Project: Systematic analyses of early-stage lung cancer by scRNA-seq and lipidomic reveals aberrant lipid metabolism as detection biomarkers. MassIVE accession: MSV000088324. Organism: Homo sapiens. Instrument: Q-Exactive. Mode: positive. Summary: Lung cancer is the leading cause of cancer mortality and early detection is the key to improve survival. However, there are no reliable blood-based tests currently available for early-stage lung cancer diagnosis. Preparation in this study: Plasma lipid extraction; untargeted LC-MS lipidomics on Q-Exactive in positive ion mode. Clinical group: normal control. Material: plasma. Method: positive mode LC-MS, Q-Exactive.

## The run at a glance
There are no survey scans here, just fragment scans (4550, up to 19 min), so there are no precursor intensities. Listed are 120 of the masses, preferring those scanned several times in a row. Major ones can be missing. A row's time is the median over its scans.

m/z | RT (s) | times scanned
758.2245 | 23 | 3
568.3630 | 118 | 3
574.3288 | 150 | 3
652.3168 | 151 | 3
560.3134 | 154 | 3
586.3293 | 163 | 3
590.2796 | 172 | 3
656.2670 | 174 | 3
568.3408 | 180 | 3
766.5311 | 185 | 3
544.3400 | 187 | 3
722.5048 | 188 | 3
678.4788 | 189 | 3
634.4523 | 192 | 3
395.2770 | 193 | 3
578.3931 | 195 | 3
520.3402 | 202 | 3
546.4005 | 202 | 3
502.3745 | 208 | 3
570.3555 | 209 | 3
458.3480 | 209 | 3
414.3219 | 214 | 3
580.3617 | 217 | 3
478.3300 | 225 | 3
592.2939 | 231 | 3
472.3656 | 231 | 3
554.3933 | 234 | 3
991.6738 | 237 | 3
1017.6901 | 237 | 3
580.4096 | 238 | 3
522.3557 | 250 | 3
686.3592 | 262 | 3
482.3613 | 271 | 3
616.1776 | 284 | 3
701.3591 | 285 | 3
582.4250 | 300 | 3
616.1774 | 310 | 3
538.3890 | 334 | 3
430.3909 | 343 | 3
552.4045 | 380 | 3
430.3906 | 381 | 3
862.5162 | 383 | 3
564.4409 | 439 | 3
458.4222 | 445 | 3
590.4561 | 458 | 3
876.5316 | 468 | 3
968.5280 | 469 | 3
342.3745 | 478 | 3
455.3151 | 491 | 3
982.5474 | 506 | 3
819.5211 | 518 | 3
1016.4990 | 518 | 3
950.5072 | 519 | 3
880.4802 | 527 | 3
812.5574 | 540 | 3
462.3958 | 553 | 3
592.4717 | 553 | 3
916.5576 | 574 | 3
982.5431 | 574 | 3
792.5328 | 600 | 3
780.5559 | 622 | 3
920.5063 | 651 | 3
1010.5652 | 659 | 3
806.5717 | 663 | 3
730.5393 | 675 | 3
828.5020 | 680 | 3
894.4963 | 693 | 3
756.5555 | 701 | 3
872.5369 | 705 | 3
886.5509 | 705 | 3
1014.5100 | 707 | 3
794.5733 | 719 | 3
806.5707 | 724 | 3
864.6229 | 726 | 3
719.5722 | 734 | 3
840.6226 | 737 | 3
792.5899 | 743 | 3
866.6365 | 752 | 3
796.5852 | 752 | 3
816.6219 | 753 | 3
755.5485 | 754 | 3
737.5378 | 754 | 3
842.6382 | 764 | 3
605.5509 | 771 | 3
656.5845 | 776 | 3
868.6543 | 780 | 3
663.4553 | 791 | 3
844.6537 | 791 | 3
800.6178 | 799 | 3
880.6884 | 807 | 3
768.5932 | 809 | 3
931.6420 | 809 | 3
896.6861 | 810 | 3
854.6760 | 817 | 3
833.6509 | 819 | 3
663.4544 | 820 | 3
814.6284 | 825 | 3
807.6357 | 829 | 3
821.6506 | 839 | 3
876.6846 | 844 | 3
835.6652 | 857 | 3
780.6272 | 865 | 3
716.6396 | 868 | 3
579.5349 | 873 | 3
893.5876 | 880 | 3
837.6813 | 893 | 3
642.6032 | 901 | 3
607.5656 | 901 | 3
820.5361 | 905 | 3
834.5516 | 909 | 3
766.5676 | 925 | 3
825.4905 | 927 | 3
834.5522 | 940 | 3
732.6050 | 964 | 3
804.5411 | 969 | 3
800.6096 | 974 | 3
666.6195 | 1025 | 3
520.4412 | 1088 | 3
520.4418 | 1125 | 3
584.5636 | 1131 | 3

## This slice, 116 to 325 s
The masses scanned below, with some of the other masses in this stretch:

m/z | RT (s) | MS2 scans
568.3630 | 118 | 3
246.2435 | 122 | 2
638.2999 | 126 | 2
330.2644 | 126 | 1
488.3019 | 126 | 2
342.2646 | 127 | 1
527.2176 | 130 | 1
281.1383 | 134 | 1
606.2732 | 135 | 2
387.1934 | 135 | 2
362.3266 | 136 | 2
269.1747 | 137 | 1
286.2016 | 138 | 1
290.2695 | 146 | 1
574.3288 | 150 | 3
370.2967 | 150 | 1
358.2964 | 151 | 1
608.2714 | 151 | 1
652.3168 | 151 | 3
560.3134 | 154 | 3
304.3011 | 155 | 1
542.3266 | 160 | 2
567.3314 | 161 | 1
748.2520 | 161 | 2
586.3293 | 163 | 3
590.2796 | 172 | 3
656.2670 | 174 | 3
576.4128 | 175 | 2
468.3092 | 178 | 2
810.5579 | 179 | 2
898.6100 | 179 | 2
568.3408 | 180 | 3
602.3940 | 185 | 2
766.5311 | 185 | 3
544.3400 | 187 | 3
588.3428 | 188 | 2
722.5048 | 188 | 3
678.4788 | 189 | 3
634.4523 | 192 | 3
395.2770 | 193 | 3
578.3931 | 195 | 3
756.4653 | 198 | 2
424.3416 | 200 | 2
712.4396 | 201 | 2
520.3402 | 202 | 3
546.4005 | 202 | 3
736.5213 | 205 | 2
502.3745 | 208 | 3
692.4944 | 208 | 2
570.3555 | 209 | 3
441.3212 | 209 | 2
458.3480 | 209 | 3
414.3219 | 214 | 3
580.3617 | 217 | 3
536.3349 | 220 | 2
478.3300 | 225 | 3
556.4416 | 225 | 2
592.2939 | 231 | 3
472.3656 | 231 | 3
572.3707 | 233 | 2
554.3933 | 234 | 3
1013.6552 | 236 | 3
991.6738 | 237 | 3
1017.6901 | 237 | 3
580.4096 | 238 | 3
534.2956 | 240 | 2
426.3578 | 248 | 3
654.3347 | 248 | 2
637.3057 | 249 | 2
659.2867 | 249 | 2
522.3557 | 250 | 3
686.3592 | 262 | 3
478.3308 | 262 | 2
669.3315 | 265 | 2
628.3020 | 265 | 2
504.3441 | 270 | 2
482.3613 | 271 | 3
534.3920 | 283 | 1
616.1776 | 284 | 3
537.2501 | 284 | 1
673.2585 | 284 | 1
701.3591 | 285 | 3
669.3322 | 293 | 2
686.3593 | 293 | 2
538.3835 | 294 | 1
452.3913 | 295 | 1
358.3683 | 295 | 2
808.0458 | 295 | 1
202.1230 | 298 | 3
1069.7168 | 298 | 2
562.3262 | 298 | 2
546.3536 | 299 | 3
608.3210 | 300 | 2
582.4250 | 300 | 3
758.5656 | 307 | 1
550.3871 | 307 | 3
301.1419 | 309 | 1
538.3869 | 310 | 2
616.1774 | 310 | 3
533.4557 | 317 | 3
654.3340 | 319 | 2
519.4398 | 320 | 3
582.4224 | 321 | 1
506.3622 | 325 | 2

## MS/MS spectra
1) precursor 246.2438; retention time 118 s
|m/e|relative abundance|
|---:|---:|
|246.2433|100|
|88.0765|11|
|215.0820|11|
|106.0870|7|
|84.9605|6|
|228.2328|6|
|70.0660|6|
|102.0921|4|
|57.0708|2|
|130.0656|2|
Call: Ion formula C14H32NO2+; adduct and structure open.
Peak assignments: 57.0708 = C4H9+ (loss of C10H23NO2) | 228.2328 = C14H30NO+ (loss of H2O) | 246.2433 = precursor

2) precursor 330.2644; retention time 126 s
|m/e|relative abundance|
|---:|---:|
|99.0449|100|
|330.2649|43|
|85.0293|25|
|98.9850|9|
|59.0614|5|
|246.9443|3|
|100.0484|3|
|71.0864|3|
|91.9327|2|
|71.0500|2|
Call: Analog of CAR 10:0; mass difference +14.0157, +CH2. Formula C18H35NO4, [M+H]+. Treat the relationship as a lead only.
Peak assignments: 71.0500 = C4H7O+ | 71.0864 = C5H11+ | 85.0293 = C4H5O2+ | 99.0449 = C5H7O2+ | 330.2649 = precursor

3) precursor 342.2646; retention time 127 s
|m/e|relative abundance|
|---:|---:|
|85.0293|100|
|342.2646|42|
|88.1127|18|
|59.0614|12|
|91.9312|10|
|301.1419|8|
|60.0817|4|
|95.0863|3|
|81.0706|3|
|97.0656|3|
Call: Fragments are those of a acylcarnitine. Mass fits CAR 12:1, C19H35NO4, as [M+H]+.
Peak assignments: 85.0293 = C4H5O2+ | 88.1127 = C5H14N+ | 342.2646 = precursor

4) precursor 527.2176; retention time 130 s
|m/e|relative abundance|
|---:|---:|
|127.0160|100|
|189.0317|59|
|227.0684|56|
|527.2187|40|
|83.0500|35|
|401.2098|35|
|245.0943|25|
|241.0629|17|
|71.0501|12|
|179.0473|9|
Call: Likely formula C22H40O10P2 ([M+H]+, ion C22H41O10P2+).
Peak assignments: 71.0501 = C4H7O+ | 83.0500 = C5H7O+ | 127.0160 = C2H8O4P+ | 179.0473 = C6H12O4P+ | 189.0317 = C7H10O4P+ | 227.0684 = C7H16O6P+ | 241.0629 = C11H14O4P+ | 245.0943 = C11H18O4P+ | 401.2098 = C20H34O6P+ (loss of C2H7O4P) | 527.2187 = precursor
Structure candidates for C22H40O10P2 [M+H]+, most likely first: 0.13 COP(=O)(OC)OCC(CO)(CO)COP(=O)(OC)Oc1ccc(C(C)(C)C)cc1C(C)(C)C (in silico) | 0.04 COP(=O)(OC)OCC(CO)(CO)COP(=O)(OC)Oc1c(C(C)(C)C)cccc1C(C)(C)C (in silico) | 0.83 not listed

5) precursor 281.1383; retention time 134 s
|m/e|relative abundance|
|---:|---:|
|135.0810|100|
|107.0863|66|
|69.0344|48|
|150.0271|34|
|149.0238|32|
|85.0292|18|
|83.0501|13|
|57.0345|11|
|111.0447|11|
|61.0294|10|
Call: Ion formula C15H21O5+; adduct and structure open.
Peak assignments: 57.0345 = C3H5O+ | 61.0294 = C2H5O2+ | 69.0344 = C4H5O+ | 83.0501 = C5H7O+ (loss of C10H14O4) | 85.0292 = C4H5O2+ (loss of C11H16O3) | 107.0863 = C8H11+ (loss of C7H10O5) | 111.0447 = C6H7O2+ (loss of C9H14O3) | 135.0810 = C9H11O+ (loss of C6H10O4) | 149.0238 = C8H5O3+ (loss of C7H16O2)
Structure candidates for C15H22O6 [M+H-H2O]+, most likely first: 0.27 Cc1ccc(C2OC(CO)C(O)C(C(O)CO)O2)cc1C | 0.09 Cc1ccc(C2OCC(O)C(C(O)C(O)CO)O2)cc1C | 0.07 Cc1ccc(C2OCC(O)C(C(O)C(O)CO)O2)c(C)c1 | 0.57 not listed

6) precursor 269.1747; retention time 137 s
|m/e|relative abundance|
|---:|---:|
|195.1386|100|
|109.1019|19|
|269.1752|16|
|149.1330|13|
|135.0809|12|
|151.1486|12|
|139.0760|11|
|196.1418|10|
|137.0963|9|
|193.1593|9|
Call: Likely formula C15H24O4 ([M+H]+, ion C15H25O4+).
Peak assignments: 109.1019 = C8H13+ (loss of C7H12O4) | 135.0809 = C9H11O+ (loss of C6H14O3) | 137.0963 = C9H13O+ (loss of C6H12O3) | 139.0760 = C8H11O2+ (loss of C7H14O2) | 149.1330 = C11H17+ (loss of C4H8O4) | 151.1486 = C11H19+ (loss of C4H6O4) | 193.1593 = C13H21O+ (loss of C2H4O3) | 195.1386 = C12H19O2+ (loss of C3H6O2) | 269.1752 = precursor

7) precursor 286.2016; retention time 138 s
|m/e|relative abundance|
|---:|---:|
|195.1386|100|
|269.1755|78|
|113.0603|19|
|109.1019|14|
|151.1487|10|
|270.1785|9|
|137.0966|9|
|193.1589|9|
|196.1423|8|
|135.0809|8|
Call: Comes out with scan 6, and together they fit one molecule, C15H24O4, as [M+H]+ there and [M+NH4]+ here. The ion is then C15H28NO4+.
Peak assignments: 109.1019 = C8H13+ (loss of C7H15NO4) | 113.0603 = C6H9O2+ (loss of C9H19NO2) | 135.0809 = C9H11O+ | 137.0966 = C9H13O+ (loss of C6H15NO3) | 151.1487 = C11H19+ (loss of C4H9NO4) | 193.1589 = C13H21O+ (loss of C2H7NO3) | 195.1386 = C12H19O2+ (loss of C3H9NO2) | 269.1755 = C15H25O4+ (loss of NH3)

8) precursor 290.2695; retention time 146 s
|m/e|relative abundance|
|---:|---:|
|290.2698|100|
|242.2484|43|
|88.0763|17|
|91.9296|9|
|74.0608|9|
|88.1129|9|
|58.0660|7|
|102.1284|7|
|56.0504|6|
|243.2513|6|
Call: Ion formula C16H36NO3+; adduct and structure open.
Peak assignments: 56.0504 = C3H6N+ | 58.0660 = C3H8N+ | 74.0608 = C3H8NO+ | 88.0763 = C4H10NO+ | 88.1129 = C5H14N+ | 102.1284 = C6H16N+ (loss of C10H20O3) | 242.2484 = C15H32NO+ (loss of CH4O2) | 290.2698 = precursor
Structure candidates for C16H35NO3 [M+H]+, most likely first: 0.52 N,N-bis(2-hydroxyethyl)dodecan-1-amine oxide, CCCCCCCCCCCC[N+]([O-])(CCO)CCO | 0.48 not listed

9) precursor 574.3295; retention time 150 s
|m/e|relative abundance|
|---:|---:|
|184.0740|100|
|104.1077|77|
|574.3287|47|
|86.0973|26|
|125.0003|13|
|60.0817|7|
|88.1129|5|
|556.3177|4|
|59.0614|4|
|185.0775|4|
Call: Ion formula C26H54ClNO8P+; adduct and structure open.
Peak assignments: 60.0817 = C3H10N+ | 86.0973 = C5H12N+ | 88.1129 = C5H14N+ | 104.1077 = C5H14NO+ | 556.3177 = C26H52ClNO7P+ (loss of H2O) | 574.3287 = precursor
Structure candidates for C26H54ClNO8P [M]+, most likely first: 0.14 CCCCCCCCC(O)C(Cl)CCCCCCCC(=O)OC(CO)CO[P+]([O-])(O)OCC[N+](C)(C)C | 0.86 not listed

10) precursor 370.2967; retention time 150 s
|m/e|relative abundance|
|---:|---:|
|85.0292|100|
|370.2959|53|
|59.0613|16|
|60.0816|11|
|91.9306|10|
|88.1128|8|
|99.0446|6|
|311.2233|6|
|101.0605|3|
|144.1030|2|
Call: Lipid: CAR 14:1 (C21H39NO4, [M+H]+).
Peak assignments: 60.0816 = C3H10N+ | 85.0292 = C4H5O2+ | 88.1128 = C5H14N+ | 99.0446 = C5H7O2+ | 311.2233 = C18H31O4+ (loss of C3H9N) | 370.2959 = precursor

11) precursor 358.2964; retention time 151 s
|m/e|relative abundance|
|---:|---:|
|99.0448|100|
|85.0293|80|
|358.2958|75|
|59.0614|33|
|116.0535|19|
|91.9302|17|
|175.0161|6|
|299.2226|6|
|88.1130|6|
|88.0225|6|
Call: Level 3: CAR 13:0 | C20H39NO4 | [M+H]+. Branching and the place of the chain on the backbone are not determined.
Peak assignments: 85.0293 = C4H5O2+ | 88.1130 = C5H14N+ | 99.0448 = C5H7O2+ | 299.2226 = C17H31O4+ (loss of C3H9N) | 358.2958 = precursor

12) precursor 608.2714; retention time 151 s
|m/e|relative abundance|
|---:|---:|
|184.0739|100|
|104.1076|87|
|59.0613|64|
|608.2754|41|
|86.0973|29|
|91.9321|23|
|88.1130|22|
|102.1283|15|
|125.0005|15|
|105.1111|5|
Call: Small ions: 104.1076 C5H14NO+, 102.1283 C6H16N+, 88.1130 C5H14N+, 86.0973 C5H12N+, 59.0613 C2H7N2+.

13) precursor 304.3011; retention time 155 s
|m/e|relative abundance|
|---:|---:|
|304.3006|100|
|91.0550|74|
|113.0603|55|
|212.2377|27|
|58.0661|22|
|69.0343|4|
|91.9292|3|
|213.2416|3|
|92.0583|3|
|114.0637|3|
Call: Benzododecinium, CCCCCCCCCCCC[N+](C)(C)Cc1ccccc1 or a close isomer (C21H38N, [M]+).
Peak assignments: 58.0661 = C3H8N+ | 91.0550 = C7H7+ | 212.2377 = C14H30N+ (loss of C7H8) | 304.3006 = precursor

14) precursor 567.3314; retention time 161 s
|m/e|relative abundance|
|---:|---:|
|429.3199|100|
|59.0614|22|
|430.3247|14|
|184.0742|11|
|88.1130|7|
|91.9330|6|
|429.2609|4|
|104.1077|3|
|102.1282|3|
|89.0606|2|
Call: Small ions: 88.1130 C5H14N+, 59.0614 C2H7N2+.

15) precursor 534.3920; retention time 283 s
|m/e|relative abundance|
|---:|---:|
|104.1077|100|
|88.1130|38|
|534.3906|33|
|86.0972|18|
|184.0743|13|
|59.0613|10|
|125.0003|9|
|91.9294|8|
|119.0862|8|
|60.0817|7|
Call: Tentatively the lipid LPC O-20:2 (C28H56NO6P, [M+H]+).
Peak assignments: 60.0817 = C3H10N+ | 86.0972 = C5H12N+ | 88.1130 = C5H14N+ | 104.1077 = C5H14NO+ | 119.0862 = C9H11+ | 125.0003 = C2H6O4P+ | 534.3906 = precursor

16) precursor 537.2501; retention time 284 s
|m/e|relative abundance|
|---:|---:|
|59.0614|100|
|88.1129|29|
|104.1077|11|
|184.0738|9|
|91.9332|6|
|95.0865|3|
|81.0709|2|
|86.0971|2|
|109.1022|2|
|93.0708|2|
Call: Small ions: 104.1077 C5H14NO+, 88.1129 C5H14N+, 59.0614 C2H7N2+.

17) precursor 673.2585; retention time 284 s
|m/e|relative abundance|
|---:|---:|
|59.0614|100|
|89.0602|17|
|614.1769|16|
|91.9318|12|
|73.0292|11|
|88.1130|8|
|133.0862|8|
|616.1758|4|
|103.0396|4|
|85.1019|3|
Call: Small ions: 89.0602 C4H9O2+, 88.1130 C5H14N+, 73.0292 C3H5O2+, 59.0614 C2H7N2+.

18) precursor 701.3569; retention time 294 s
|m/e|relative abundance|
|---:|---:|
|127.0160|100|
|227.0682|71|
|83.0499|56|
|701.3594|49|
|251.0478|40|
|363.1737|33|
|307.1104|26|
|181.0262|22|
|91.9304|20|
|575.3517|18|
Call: Likely formula C35H58O10P2 ([M+H]+, ion C35H59O10P2+).
Peak assignments: 83.0499 = C5H7O+ | 127.0160 = C2H8O4P+ | 181.0262 = C5H10O5P+ | 227.0682 = C7H16O6P+ | 701.3594 = precursor
Structure candidates for C35H58O10P2 [M+H]+, most likely first: 0.20 COP(=O)(OC)OCC(CO)(CO)COP(=O)(Oc1ccc(C(C)(C)C)cc1C(C)(C)C)Oc1ccc(C(C)(C)C)cc1C(C)(C)C (in silico) | 0.80 not listed

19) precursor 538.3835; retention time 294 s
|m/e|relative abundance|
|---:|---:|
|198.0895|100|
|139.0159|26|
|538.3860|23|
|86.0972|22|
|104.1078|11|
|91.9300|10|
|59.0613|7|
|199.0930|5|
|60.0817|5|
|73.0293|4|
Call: Likely formula C27H56NO7P ([M+H]+, ion C27H57NO7P+).
Peak assignments: 60.0817 = C3H10N+ | 86.0972 = C5H12N+ | 104.1078 = C5H14NO+ | 139.0159 = C3H8O4P+ | 198.0895 = C6H17NO4P+ | 538.3860 = precursor
Structure candidates, most likely first: 0.12 CCCCCCCCCCCCCCCCOCC(COP(=O)(OC)OCC[N+](C)(C)C)OC(C)=O as [M]+ | 0.05 CCCCCCCCCCCCCCCCCC(=O)OCC(O)COP(=O)([O-])OCCC[N+](C)(C)C as [M+H]+ | 0.03 CCCCCCCCCCCCCCCCCC(=O)OCC(COP(=O)(O)OCC[N+](C)(C)C)OC as [M+H]+ | 0.80 not listed

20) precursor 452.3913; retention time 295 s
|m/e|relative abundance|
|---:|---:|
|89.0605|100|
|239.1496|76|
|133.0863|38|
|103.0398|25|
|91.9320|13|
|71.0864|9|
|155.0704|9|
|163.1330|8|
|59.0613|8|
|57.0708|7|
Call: [M+NH4]+ of C24H50O6; probably CCCCCCCCCCCCCCOCCOCCOCCOCCOCCO or a near isomer. Likely class: Organooxygen compounds.
Peak assignments: 57.0708 = C4H9+ | 71.0864 = C5H11+ | 103.0398 = C4H7O3+ | 155.0704 = C8H11O3+ | 163.1330 = C8H19O3+ | 239.1496 = C10H23O6+

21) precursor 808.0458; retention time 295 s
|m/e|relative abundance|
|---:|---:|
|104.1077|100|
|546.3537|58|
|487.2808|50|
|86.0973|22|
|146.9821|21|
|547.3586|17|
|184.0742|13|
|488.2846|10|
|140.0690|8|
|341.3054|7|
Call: Small ions: 104.1077 C5H14NO+, 86.0973 C5H12N+.

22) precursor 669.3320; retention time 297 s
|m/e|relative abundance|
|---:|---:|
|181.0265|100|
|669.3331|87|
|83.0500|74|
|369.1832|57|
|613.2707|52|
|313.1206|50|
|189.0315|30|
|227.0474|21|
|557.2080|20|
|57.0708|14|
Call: Likely formula C34H54O9P2 ([M+H]+, ion C34H55O9P2+).
Peak assignments: 57.0708 = C4H9+ | 83.0500 = C5H7O+ | 181.0265 = C5H10O5P+ | 189.0315 = C7H10O4P+ | 227.0474 = C10H12O4P+ | 313.1206 = C15H22O5P+ | 369.1832 = C19H30O5P+ | 557.2080 = C26H39O9P2+ (loss of C8H16) | 613.2707 = C30H47O9P2+ (loss of C4H8) | 669.3331 = precursor
Structure candidates for C34H54O9P2 [M+H]+, most likely first: 0.19 COP(=O)(OCC1(CO)COP(=O)(Oc2ccc(C(C)(C)C)cc2C(C)(C)C)OC1)Oc1ccc(C(C)(C)C)cc1C(C)(C)C (in silico) | 0.81 not listed

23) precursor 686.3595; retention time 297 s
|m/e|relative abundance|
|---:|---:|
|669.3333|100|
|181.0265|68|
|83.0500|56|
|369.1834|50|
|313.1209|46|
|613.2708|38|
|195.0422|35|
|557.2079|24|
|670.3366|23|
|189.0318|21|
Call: Comes out with scan 22, and together they fit one molecule, C34H54O9P2, as [M+H]+ there and [M+NH4]+ here. The ion is then C34H58NO9P2+.
Peak assignments: 83.0500 = C5H7O+ | 181.0265 = C5H10O5P+ | 189.0318 = C7H10O4P+ | 195.0422 = C6H12O5P+ | 313.1209 = C15H22O5P+ | 369.1834 = C19H30O5P+ | 557.2079 = C26H39O9P2+ (loss of C8H19N) | 613.2708 = C30H47O9P2+ (loss of C4H11N) | 669.3333 = C34H55O9P2+ (loss of NH3)

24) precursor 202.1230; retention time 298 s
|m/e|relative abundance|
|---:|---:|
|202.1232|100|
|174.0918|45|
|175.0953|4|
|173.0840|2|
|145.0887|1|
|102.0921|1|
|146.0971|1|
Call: [M+H]+ of C13H15NO; best candidate, uncertain: 6-ethoxy-2,4-dimethylquinoline, CCOc1ccc2nc(C)cc(C)c2c1.
Peak assignments: 174.0918 = C11H12NO+ (loss of C2H4) | 202.1232 = precursor
Structure candidates for C13H15NO [M+H]+, most likely first: 0.67 6-ethoxy-2,4-dimethylquinoline, CCOc1ccc2nc(C)cc(C)c2c1 | 0.33 not listed

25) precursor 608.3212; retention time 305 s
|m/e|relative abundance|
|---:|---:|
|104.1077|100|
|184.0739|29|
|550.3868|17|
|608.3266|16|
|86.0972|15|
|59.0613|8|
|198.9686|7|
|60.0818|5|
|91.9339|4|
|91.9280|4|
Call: Small ions: 104.1077 C5H14NO+, 86.0972 C5H12N+, 60.0818 C3H10N+, 59.0613 C2H7N2+. Tentative formulas, best first: C28H51NO11P+, score 0.19.

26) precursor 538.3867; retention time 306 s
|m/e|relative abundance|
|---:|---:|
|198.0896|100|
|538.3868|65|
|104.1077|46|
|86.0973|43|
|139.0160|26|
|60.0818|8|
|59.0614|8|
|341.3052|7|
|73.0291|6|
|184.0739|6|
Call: Likely formula C27H56NO7P ([M+H]+, ion C27H57NO7P+).
Peak assignments: 60.0818 = C3H10N+ | 73.0291 = C3H5O2+ | 86.0973 = C5H12N+ | 104.1077 = C5H14NO+ | 139.0160 = C3H8O4P+ | 198.0896 = C6H17NO4P+ | 341.3052 = C21H41O3+ (loss of C6H16NO4P) | 538.3868 = precursor
Structure candidates, most likely first: 0.12 CCCCCCCCCCCCCCCCOCC(COP(=O)(OC)OCC[N+](C)(C)C)OC(C)=O as [M]+ | 0.05 CCCCCCCCCCCCCCCCCC(=O)OCC(O)COP(=O)([O-])OCCC[N+](C)(C)C as [M+H]+ | 0.03 CCCCCCCCCCCCCCCCCC(=O)OCC(COP(=O)(O)OCC[N+](C)(C)C)OC as [M+H]+ | 0.80 not listed

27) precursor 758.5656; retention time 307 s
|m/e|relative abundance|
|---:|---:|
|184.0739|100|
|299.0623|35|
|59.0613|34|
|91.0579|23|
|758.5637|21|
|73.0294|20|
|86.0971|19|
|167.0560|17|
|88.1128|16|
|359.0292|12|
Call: Small ions: 88.1128 C5H14N+, 86.0971 C5H12N+, 73.0294 C3H5O2+, 59.0613 C2H7N2+.

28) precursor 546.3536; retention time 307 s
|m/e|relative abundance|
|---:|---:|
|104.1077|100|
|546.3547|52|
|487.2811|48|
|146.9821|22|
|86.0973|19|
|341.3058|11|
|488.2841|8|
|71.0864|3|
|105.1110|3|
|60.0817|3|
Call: Likely formula C26H54NO7P ([M+Na]+, ion C26H54NNaO7P+).
Peak assignments: 86.0973 = C5H12N+ | 104.1077 = C5H14NO+ | 146.9821 = C2H5NaO4P+ | 341.3058 = C21H41O3+ | 487.2811 = C23H45NaO7P+ (loss of C3H9N) | 546.3547 = precursor

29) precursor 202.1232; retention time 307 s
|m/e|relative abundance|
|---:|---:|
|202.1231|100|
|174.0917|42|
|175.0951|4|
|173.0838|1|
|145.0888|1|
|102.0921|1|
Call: [M+H]+ of C13H15NO; best candidate, uncertain: 6-ethoxy-2,4-dimethylquinoline, CCOc1ccc2nc(C)cc(C)c2c1.
Peak assignments: 174.0917 = C11H12NO+ (loss of C2H4) | 202.1231 = precursor
Structure candidates for C13H15NO [M+H]+, most likely first: 0.67 6-ethoxy-2,4-dimethylquinoline, CCOc1ccc2nc(C)cc(C)c2c1 | 0.33 not listed

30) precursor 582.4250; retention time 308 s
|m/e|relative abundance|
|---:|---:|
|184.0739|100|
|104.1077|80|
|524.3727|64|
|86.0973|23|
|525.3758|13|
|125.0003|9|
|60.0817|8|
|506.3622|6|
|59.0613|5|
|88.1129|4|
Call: Small ions: 104.1077 C5H14NO+, 86.0973 C5H12N+, 60.0817 C3H10N+.

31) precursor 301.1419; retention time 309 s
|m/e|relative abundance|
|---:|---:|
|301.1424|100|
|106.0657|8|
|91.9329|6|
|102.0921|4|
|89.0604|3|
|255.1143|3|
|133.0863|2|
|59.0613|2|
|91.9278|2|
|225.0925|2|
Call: Small ions: 106.0657 C7H8N+, 89.0604 C4H9O2+, 59.0613 C2H7N2+.

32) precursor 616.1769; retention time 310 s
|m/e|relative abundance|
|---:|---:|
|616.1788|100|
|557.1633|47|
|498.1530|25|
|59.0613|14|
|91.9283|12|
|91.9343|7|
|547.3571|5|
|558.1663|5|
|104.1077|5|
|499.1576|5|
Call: Small ions: 104.1077 C5H14NO+, 59.0613 C2H7N2+.

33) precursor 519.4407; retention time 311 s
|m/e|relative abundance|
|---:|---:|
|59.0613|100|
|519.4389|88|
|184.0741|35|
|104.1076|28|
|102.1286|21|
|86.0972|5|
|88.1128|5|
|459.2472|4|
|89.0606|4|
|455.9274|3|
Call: Small ions: 104.1076 C5H14NO+, 102.1286 C6H16N+, 88.1128 C5H14N+, 86.0972 C5H12N+, 59.0613 C2H7N2+.

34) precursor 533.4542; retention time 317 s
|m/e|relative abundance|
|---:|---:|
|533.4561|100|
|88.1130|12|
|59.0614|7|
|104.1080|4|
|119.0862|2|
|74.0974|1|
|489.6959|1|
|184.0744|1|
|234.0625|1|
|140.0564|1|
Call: Ion formula C32H62NaO4+; adduct and structure open. Another ion of the same compound would help confirm this.

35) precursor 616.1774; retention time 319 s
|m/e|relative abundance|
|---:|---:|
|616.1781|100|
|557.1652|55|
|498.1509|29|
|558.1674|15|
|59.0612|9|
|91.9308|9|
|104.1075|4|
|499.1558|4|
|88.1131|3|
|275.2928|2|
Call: Small ions: 104.1075 C5H14NO+, 59.0612 C2H7N2+.

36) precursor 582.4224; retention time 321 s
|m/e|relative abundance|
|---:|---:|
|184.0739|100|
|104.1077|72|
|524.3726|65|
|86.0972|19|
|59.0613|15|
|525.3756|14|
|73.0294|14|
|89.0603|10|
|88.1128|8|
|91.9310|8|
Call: Small ions: 104.1077 C5H14NO+, 89.0603 C4H9O2+, 88.1128 C5H14N+, 86.0972 C5H12N+, 73.0294 C3H5O2+, 59.0613 C2H7N2+.

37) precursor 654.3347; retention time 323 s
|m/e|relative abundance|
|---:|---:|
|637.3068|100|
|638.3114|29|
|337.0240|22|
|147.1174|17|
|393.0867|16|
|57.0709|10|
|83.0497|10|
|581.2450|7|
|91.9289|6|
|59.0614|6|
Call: [M+NH4]+ of C33H50O8P2; best candidate, uncertain: CC(C)(C)c1ccc(OP2(=O)OCC3(CO2)COP(=O)(Oc2ccc(C(C)(C)C)cc2C(C)(C)C)OC3)c(C(C)(C)C)c1.
Peak assignments: 57.0709 = C4H9+ | 83.0497 = C5H7O+ | 147.1174 = C11H15+ | 393.0867 = C15H23O8P2+ | 581.2450 = C29H43O8P2+ (loss of C4H11N) | 637.3068 = C33H51O8P2+ (loss of NH3)
Structure candidates for C33H50O8P2 [M+NH4]+, most likely first: 0.62 CC(C)(C)c1ccc(OP2(=O)OCC3(CO2)COP(=O)(Oc2ccc(C(C)(C)C)cc2C(C)(C)C)OC3)c(C(C)(C)C)c1 | 0.38 not listed

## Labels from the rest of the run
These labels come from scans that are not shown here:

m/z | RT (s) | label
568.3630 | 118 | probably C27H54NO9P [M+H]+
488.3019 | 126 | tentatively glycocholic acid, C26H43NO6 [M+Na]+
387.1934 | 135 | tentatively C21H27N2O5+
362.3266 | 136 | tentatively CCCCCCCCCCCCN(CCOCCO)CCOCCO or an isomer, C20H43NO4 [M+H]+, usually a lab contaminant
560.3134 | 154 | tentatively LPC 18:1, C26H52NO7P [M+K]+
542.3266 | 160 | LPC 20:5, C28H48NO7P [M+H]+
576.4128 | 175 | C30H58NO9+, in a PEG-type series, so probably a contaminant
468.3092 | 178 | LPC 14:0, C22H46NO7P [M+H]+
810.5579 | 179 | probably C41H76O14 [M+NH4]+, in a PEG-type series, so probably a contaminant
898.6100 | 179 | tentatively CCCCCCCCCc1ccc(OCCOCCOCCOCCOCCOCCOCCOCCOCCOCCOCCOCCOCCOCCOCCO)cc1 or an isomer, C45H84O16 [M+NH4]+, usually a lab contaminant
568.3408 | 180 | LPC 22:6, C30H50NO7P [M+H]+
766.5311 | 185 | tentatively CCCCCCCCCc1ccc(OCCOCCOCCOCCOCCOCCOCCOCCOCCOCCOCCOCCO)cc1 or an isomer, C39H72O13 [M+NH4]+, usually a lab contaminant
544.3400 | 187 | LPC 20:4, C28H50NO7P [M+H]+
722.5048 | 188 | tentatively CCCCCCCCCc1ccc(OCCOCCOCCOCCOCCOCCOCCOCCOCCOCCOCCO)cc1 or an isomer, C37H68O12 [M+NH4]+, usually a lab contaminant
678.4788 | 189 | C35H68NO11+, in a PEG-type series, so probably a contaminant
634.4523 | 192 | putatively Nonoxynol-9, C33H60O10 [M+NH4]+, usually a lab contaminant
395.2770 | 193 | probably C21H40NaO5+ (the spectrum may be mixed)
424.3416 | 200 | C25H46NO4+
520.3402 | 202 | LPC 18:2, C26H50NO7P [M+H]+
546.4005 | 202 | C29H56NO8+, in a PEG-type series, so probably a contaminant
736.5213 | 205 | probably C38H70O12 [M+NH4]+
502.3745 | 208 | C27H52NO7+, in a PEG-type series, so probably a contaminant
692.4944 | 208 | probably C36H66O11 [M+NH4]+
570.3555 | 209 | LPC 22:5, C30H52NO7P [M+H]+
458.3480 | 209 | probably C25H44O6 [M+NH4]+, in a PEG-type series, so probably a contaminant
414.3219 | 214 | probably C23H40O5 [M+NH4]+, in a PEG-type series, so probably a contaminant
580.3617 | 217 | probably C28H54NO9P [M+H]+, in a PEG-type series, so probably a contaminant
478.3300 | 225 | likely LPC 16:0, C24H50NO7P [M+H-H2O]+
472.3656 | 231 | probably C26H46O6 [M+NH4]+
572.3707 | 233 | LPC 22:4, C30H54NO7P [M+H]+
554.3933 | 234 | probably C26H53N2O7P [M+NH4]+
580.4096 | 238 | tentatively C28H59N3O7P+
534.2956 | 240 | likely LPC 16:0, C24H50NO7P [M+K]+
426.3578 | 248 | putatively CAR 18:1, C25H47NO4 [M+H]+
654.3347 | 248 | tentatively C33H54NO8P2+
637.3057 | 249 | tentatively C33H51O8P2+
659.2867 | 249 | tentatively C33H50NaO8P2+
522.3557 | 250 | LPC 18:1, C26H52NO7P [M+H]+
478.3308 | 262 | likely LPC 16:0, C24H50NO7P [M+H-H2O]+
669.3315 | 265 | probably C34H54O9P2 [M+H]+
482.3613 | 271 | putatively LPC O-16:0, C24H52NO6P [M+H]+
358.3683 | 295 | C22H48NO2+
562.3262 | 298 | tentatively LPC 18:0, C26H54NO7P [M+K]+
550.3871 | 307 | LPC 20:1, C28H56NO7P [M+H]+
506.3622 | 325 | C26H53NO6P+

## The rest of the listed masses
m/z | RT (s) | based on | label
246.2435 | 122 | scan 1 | C14H32NO2+
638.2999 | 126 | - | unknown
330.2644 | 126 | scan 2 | probably C18H35NO4 [M+H]+
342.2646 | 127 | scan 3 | CAR 12:1, C19H35NO4 [M+H]+
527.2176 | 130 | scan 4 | probably C22H40O10P2 [M+H]+
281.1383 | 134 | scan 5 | C15H21O5+
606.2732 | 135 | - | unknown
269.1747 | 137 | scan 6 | probably C15H24O4 [M+H]+
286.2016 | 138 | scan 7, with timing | probably [M+NH4]+ of the molecule that gives 269.1747 (C15H24O4)
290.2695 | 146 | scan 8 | C16H36NO3+
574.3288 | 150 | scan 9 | C26H54ClNO8P+
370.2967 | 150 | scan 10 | CAR 14:1, C21H39NO4 [M+H]+
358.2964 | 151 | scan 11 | CAR 13:0, C20H39NO4 [M+H]+
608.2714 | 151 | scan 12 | unknown
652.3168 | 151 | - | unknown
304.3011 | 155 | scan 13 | Benzododecinium or an isomer, C21H38N [M]+, usually a lab contaminant
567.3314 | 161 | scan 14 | unknown
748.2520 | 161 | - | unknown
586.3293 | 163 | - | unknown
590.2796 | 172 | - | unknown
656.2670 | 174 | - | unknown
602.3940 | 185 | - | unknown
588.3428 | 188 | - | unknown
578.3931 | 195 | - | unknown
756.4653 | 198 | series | likely an ethoxylated polymer, in a series 44.026 Da apart in neutral mass
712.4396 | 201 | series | likely an ethoxylated polymer, in a series 44.026 Da apart in neutral mass
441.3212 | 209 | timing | probably [M+H]+ of the molecule that gives 458.3480 (C25H44O6), in a PEG-type series, so probably a contaminant
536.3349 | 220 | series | likely an ethoxylated polymer, in a series 44.026 Da apart in neutral mass
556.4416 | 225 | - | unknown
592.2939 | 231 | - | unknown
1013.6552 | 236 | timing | probably [2M+Na]+ of the molecule that gives 534.2956 (likely LPC 16:0)
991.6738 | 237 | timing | probably [2M+H]+ of the molecule that gives 534.2956 (likely LPC 16:0)
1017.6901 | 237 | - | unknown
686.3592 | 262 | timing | probably [M+NH4]+ of the molecule that gives 669.3315 (C34H54O9P2)
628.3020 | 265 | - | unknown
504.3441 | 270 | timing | probably [M+Na]+ of the molecule that gives 482.3613 (putatively LPC O-16:0)
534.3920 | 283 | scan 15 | tentatively LPC O-20:2, C28H56NO6P [M+H]+
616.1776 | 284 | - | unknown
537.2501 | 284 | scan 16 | unknown
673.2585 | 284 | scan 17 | unknown
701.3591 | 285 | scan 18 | probably C35H58O10P2 [M+H]+
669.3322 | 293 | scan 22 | probably C34H54O9P2 [M+H]+
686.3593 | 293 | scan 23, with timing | probably [M+NH4]+ of the molecule that gives 669.3322 (C34H54O9P2)
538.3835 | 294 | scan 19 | probably C27H56NO7P [M+H]+
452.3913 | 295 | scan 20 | likely CCCCCCCCCCCCCCOCCOCCOCCOCCOCCO or an isomer, C24H50O6 [M+NH4]+, usually a lab contaminant
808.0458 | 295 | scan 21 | unknown
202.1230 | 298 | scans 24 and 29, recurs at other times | tentatively 6-ethoxy-2,4-dimethylquinoline, C13H15NO [M+H]+ (perhaps background, or a peak's tail)
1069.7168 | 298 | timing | probably [2M+Na]+ of the molecule that gives 562.3262 (tentatively LPC 18:0)
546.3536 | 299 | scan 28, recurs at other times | probably C26H54NO7P [M+Na]+ (perhaps background, or a peak's tail)
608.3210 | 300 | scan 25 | unknown
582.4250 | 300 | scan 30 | unknown
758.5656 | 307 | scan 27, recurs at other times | unknown (perhaps background, or a peak's tail)
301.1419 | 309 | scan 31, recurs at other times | unknown (perhaps background, or a peak's tail)
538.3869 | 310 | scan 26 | probably C27H56NO7P [M+H]+
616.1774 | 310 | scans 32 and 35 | unknown
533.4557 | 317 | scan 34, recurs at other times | probably C32H62NaO4+ (perhaps background, or a peak's tail)
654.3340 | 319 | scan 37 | tentatively CC(C)(C)c1ccc(OP2(=O)OCC3(CO2)COP(=O)(Oc2ccc(C(C)(C)C)cc2C(C)(C)C)OC3)c(C(C)(C)C)c1, C33H50O8P2 [M+NH4]+, usually a lab contaminant
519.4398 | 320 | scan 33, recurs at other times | unknown (perhaps background, or a peak's tail)
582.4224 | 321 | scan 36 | unknown

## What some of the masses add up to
- At 137 s, 2 masses probably come from one molecule, C15H24O4: 269.1747 [M+H]+ and 286.2016 [M+NH4]+.
- At 209 s, 2 masses probably come from one molecule, C25H44O6, in a PEG-type series, so probably a contaminant: 458.3480 [M+NH4]+ and 441.3212 [M+H]+.
- At 240 s, 3 masses probably come from one molecule, likely LPC 16:0 (C24H50NO7P): 534.2956 [M+K]+, 991.6738 [2M+H]+ and 1013.6552 [2M+Na]+.
- At 265 s, 2 masses probably come from one molecule, C34H54O9P2: 669.3315 [M+H]+ and 686.3592 [M+NH4]+.
- At 271 s, 2 masses probably come from one molecule, putatively LPC O-16:0 (C24H52NO6P): 482.3613 [M+H]+ and 504.3441 [M+Na]+.
- At 293 s, 2 masses probably come from one molecule, C34H54O9P2: 669.3322 [M+H]+ and 686.3593 [M+NH4]+.
- At 298 s, 2 masses probably come from one molecule, tentatively LPC 18:0 (C26H54NO7P): 562.3262 [M+K]+ and 1069.7168 [2M+Na]+.